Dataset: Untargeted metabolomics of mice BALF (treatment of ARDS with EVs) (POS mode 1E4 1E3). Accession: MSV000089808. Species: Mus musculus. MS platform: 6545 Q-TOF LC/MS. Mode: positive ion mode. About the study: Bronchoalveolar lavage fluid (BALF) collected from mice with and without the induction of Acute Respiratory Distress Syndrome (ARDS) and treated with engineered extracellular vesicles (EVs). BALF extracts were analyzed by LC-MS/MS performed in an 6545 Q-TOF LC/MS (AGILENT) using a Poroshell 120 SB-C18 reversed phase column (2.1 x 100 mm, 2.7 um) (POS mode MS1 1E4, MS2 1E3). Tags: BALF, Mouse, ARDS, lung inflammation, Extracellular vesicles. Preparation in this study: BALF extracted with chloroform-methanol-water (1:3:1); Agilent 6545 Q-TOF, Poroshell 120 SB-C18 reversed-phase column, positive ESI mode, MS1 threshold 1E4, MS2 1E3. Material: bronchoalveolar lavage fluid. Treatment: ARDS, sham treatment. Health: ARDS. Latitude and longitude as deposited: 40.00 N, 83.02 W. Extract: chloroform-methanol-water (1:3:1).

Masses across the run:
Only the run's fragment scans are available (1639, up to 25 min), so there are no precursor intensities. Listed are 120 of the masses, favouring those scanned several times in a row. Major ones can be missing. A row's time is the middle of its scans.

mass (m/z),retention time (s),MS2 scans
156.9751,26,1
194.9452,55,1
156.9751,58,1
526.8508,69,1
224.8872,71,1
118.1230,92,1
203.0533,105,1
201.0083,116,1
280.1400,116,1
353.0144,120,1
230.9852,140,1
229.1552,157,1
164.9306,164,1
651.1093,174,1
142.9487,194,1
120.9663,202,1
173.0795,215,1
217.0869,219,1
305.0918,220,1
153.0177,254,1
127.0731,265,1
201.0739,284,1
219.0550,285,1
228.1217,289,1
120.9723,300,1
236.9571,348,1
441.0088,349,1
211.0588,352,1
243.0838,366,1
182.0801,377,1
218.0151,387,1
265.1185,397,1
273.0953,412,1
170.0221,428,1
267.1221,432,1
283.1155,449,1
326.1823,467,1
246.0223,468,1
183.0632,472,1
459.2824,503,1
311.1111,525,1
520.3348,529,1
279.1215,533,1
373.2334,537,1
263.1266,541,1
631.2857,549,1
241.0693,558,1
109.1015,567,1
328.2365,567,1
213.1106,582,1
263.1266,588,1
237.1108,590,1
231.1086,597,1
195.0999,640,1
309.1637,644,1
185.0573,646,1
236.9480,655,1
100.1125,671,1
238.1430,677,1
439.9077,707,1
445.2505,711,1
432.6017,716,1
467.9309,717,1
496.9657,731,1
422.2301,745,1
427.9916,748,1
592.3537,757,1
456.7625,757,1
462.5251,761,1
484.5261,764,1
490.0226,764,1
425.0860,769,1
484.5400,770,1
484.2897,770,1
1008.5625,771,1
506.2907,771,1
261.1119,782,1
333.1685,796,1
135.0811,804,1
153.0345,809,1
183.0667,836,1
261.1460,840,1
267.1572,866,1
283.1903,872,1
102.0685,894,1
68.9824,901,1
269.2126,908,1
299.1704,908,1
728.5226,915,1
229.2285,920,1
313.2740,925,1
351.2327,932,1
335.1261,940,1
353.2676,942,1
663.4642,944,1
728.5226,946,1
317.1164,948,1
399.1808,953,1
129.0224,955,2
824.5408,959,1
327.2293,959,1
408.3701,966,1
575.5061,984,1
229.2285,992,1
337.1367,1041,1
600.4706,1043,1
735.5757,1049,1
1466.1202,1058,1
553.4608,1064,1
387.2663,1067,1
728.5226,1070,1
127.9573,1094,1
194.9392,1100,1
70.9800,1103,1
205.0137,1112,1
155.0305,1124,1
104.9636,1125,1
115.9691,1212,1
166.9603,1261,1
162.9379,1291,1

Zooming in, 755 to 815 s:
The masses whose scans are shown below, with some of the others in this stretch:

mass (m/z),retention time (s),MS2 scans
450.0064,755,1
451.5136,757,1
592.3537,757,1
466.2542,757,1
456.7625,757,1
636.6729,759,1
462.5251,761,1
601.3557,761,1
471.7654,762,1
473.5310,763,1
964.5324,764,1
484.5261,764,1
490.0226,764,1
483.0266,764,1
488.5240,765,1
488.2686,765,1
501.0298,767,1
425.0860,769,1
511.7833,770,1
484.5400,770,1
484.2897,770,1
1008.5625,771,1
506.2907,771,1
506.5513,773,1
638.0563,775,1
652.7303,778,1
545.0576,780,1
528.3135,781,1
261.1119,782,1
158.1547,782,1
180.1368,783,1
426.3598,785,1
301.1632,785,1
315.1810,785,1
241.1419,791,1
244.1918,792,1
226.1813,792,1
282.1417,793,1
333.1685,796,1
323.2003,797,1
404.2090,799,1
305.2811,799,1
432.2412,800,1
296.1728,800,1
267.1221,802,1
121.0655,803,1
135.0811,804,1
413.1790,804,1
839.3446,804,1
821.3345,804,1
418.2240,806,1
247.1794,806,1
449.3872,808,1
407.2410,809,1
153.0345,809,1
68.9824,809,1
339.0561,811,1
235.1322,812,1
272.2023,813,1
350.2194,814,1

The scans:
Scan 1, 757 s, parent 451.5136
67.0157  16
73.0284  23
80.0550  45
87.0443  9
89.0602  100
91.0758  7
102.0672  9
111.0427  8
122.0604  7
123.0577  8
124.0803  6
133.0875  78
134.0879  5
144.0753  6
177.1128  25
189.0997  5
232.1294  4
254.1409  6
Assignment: Formula: undetermined. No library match.

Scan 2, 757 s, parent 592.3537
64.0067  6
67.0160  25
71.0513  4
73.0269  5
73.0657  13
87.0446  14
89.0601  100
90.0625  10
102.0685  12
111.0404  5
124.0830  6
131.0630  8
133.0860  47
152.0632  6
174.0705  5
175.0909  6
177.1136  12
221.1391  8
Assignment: Formula: undetermined. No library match.

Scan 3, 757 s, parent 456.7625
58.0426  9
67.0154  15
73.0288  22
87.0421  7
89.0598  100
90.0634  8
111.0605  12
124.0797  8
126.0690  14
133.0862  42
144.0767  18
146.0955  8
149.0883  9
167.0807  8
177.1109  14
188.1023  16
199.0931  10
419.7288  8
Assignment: Formula: undetermined. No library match.

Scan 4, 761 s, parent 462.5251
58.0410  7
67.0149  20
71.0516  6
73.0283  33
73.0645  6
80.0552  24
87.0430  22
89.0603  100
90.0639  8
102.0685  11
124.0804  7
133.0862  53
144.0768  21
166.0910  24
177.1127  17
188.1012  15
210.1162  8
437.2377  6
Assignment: Formula: undetermined. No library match.

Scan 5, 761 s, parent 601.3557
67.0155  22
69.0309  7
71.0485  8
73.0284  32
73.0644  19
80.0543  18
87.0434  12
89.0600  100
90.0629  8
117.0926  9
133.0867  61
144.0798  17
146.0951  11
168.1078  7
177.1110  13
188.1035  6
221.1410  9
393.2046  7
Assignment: Formula: undetermined. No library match.

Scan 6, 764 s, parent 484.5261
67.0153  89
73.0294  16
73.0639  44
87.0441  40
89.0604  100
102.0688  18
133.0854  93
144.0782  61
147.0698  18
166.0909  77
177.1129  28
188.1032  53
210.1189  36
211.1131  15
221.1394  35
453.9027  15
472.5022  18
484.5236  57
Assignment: Formula: undetermined. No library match.

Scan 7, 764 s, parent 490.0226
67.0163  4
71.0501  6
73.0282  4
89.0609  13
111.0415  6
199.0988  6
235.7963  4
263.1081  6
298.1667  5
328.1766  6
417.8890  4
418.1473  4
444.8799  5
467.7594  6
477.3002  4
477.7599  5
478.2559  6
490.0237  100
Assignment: Formula: undetermined. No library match.

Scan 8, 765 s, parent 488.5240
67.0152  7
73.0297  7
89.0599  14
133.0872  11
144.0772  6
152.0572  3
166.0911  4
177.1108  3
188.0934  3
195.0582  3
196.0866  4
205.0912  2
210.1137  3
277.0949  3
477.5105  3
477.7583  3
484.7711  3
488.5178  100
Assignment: Formula: undetermined. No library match.

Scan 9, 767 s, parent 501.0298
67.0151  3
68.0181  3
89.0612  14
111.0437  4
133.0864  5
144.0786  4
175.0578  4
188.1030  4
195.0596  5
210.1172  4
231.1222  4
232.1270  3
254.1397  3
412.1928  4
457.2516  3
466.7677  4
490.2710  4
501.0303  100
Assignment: Formula: undetermined. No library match.

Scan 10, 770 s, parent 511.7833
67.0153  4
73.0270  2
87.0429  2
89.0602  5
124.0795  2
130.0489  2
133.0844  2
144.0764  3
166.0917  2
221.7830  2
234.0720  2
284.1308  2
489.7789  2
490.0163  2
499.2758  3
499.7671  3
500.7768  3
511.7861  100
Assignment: Formula: undetermined. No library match.

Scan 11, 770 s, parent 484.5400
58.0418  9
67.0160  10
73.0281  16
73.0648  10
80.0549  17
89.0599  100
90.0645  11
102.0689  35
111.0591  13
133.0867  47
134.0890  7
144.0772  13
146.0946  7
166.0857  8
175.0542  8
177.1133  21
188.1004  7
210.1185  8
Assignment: Formula: undetermined. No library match.

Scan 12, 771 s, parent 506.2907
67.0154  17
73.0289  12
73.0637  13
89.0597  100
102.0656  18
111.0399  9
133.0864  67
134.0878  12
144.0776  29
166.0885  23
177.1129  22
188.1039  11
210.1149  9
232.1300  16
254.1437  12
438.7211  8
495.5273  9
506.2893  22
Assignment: Formula: undetermined. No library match.

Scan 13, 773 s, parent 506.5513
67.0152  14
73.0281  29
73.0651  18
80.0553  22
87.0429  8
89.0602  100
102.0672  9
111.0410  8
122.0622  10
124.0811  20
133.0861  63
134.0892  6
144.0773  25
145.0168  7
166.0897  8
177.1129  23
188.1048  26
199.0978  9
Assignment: Formula: undetermined. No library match.

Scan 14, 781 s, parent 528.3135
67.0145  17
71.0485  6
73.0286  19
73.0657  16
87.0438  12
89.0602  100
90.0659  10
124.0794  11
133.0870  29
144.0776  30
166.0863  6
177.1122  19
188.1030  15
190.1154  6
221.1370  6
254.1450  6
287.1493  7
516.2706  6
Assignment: Formula: undetermined. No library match.

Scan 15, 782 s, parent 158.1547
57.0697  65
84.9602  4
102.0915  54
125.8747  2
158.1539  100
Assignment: Ion C9H20NO+, likely [M+H]+ of C9H19NO; structure open. Confidence 0.91.
Fragment ions: 57.0697 = C4H9+; 102.0915 = C5H12NO+ loss of C4H8; 158.1539 = C9H20NO+ (precursor)
Ranked candidates for C9H19NO [M+H]+: N,N-dibutylformamide, CCCCN(C=O)CCCC 38%; something else 62%

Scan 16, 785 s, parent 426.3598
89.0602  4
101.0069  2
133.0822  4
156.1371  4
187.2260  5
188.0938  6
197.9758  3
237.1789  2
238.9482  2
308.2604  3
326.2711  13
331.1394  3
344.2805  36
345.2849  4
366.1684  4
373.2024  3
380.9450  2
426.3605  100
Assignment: Formula candidates: C25H48NO4+ 0.35. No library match.

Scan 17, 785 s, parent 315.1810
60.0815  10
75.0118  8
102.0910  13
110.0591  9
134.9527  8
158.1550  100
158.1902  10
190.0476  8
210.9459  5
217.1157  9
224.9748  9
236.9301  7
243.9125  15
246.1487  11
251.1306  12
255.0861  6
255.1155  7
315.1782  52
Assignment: Formula: undetermined. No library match.

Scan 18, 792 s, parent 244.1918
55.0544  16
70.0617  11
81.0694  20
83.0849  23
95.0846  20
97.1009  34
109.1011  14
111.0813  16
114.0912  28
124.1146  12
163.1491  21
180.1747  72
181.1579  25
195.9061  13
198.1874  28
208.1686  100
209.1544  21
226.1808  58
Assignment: Ion formula C13H26NO3+; adduct and structure open. Confidence 1.00. Likely class: Fatty Acyls.
Fragment ions: 55.0544 = C4H7+; 81.0694 = C6H9+; 83.0849 = C6H11+; 95.0846 = C7H11+; 97.1009 = C7H13+; 109.1011 = C8H13+; 111.0813 = C7H11O+; 114.0912 = C6H12NO+; 163.1491 = C12H19+; 180.1747 = C12H22N+ loss of CH2O2 + H2O; 181.1579 = C12H21O+ loss of CH5NO2; 198.1874 = C12H24NO+ loss of CH2O2; 208.1686 = C13H22NO+ loss of 2 H2O; 209.1544 = C13H21O2+ loss of H2O + NH3; 226.1808 = C13H24NO2+ loss of H2O

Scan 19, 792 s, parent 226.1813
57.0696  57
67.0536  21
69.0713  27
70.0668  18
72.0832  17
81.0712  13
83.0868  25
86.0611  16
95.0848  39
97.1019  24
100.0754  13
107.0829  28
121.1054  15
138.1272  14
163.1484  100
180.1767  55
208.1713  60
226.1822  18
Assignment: Ion formula C13H24NO2+; adduct and structure open. Confidence 1.00.
Fragment ions: 57.0696 = C4H9+; 67.0536 = C5H7+; 69.0713 = C5H9+; 81.0712 = C6H9+; 83.0868 = C6H11+; 86.0611 = C4H8NO+; 95.0848 = C7H11+; 97.1019 = C7H13+; 100.0754 = C5H10NO+; 138.1272 = C9H16N+ loss of C4H8O2; 163.1484 = C12H19+ loss of CH5NO2; 180.1767 = C12H22N+ loss of CH2O2; 208.1713 = C13H22NO+ loss of H2O; 226.1822 = C13H24NO2+ (precursor)

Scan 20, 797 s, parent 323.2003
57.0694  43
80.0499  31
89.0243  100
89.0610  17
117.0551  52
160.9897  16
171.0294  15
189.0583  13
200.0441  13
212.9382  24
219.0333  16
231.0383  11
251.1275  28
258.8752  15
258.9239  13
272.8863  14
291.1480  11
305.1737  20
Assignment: Formula candidates: C15H32O5P+ 0.08. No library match.

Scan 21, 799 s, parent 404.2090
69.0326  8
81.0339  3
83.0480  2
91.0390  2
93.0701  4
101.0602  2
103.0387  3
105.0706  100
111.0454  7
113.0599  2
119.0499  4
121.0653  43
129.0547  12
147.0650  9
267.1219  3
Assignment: Ion formula C22H30NO6+; adduct and structure open. Confidence 1.00.
Fragment ions: 69.0326 = C4H5O+; 93.0701 = C7H9+; 105.0706 = C8H9+; 111.0454 = C6H7O2+; 121.0653 = C8H9O+; 129.0547 = C6H9O3+; 147.0650 = C6H11O4+

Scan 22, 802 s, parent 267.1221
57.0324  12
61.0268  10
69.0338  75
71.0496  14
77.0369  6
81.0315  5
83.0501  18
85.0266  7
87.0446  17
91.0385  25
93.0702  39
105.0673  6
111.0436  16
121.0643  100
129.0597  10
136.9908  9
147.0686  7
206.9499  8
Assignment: Ion formula C14H19O5+; adduct and structure open. Confidence 1.00.
Fragment ions: 57.0324 = C3H5O+; 69.0338 = C4H5O+; 71.0496 = C4H7O+; 83.0501 = C5H7O+; 87.0446 = C4H7O2+; 91.0385 = C3H7O3+; 93.0702 = C7H9+; 111.0436 = C6H7O2+; 121.0643 = C8H9O+
Ranked candidates for C14H20O6 [M+H-H2O]+: Cc1ccc(C2OC(CO)C(O)C(C(O)CO)O2)cc1 6%; Cc1ccc(C2OCC(O)C(C(O)C(O)CO)O2)cc1 6%; something else 88%

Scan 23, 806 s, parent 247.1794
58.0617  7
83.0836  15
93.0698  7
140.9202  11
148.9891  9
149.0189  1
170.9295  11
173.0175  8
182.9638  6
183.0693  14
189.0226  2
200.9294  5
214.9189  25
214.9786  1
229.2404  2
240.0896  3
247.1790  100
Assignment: Ion formula C13H24N2NaO+; adduct and structure open. This ion alone may not settle the call.

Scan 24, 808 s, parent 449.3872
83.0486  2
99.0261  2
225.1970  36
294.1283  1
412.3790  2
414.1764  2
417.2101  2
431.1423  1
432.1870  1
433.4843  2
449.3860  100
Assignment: Tentatively Dicyclohexylurea, O=C(NC1CCCCC1)NC1CCCCC1 or a related isomer (C13H24N2O, [2M+H]+). This ion alone may not settle the call. Confidence 0.69.
Fragment ions: 83.0486 = C5H7O+; 225.1970 = C13H25N2O+; 449.3860 = C26H49N4O2+ (precursor)

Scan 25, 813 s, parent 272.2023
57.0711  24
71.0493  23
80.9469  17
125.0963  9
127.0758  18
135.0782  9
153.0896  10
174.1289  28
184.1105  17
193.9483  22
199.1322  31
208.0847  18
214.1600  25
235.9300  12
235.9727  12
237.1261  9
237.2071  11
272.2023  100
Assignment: Formula: undetermined. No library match.

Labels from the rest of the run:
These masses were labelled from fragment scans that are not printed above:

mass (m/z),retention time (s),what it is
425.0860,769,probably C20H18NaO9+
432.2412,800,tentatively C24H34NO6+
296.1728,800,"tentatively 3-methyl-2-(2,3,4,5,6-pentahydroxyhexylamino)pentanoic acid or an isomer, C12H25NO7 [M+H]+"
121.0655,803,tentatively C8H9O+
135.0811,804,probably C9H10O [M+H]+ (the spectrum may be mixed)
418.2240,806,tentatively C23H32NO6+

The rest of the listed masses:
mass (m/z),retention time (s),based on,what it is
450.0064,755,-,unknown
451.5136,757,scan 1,unknown
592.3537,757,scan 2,unknown
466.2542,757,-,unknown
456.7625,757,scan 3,unknown
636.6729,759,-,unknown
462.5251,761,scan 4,unknown
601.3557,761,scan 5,unknown
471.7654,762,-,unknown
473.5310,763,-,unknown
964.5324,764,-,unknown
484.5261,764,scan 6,unknown
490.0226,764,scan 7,unknown
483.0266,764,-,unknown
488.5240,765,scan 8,unknown
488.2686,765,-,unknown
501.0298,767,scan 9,unknown
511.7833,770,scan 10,unknown
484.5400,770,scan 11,unknown
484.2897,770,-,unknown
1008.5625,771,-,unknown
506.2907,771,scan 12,unknown
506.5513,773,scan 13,unknown
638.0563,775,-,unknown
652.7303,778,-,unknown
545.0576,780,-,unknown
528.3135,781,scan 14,unknown
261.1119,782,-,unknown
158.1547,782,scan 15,probably C9H19NO [M+H]+
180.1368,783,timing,probably [M+Na]+ of the molecule that gives 158.1547 (C9H19NO)
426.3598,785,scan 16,unknown
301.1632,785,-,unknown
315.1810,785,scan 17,unknown
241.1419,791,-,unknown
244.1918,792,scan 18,C13H26NO3+
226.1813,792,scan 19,C13H24NO2+
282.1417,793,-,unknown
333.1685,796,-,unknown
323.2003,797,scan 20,unknown
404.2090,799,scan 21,C22H30NO6+
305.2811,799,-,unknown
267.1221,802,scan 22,C14H19O5+
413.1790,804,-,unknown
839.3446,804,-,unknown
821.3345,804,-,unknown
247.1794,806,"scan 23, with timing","probably [M+Na]+ of the molecule that gives 449.3872 (tentatively Dicyclohexylurea or an isomer), usually a lab contaminant"
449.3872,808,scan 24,"tentatively Dicyclohexylurea or an isomer, C13H24N2O [2M+H]+, usually a lab contaminant"
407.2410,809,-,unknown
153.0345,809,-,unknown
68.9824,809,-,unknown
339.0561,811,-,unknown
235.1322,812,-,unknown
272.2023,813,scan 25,unknown
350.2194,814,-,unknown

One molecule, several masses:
- At 782 s, 2 masses probably come from one molecule, C9H19NO: 158.1547 [M+H]+ and 180.1368 [M+Na]+.
- At 808 s, 2 masses probably come from one molecule, tentatively Dicyclohexylurea or an isomer (C13H24N2O), usually a lab contaminant: 449.3872 [2M+H]+ and 247.1794 [M+Na]+.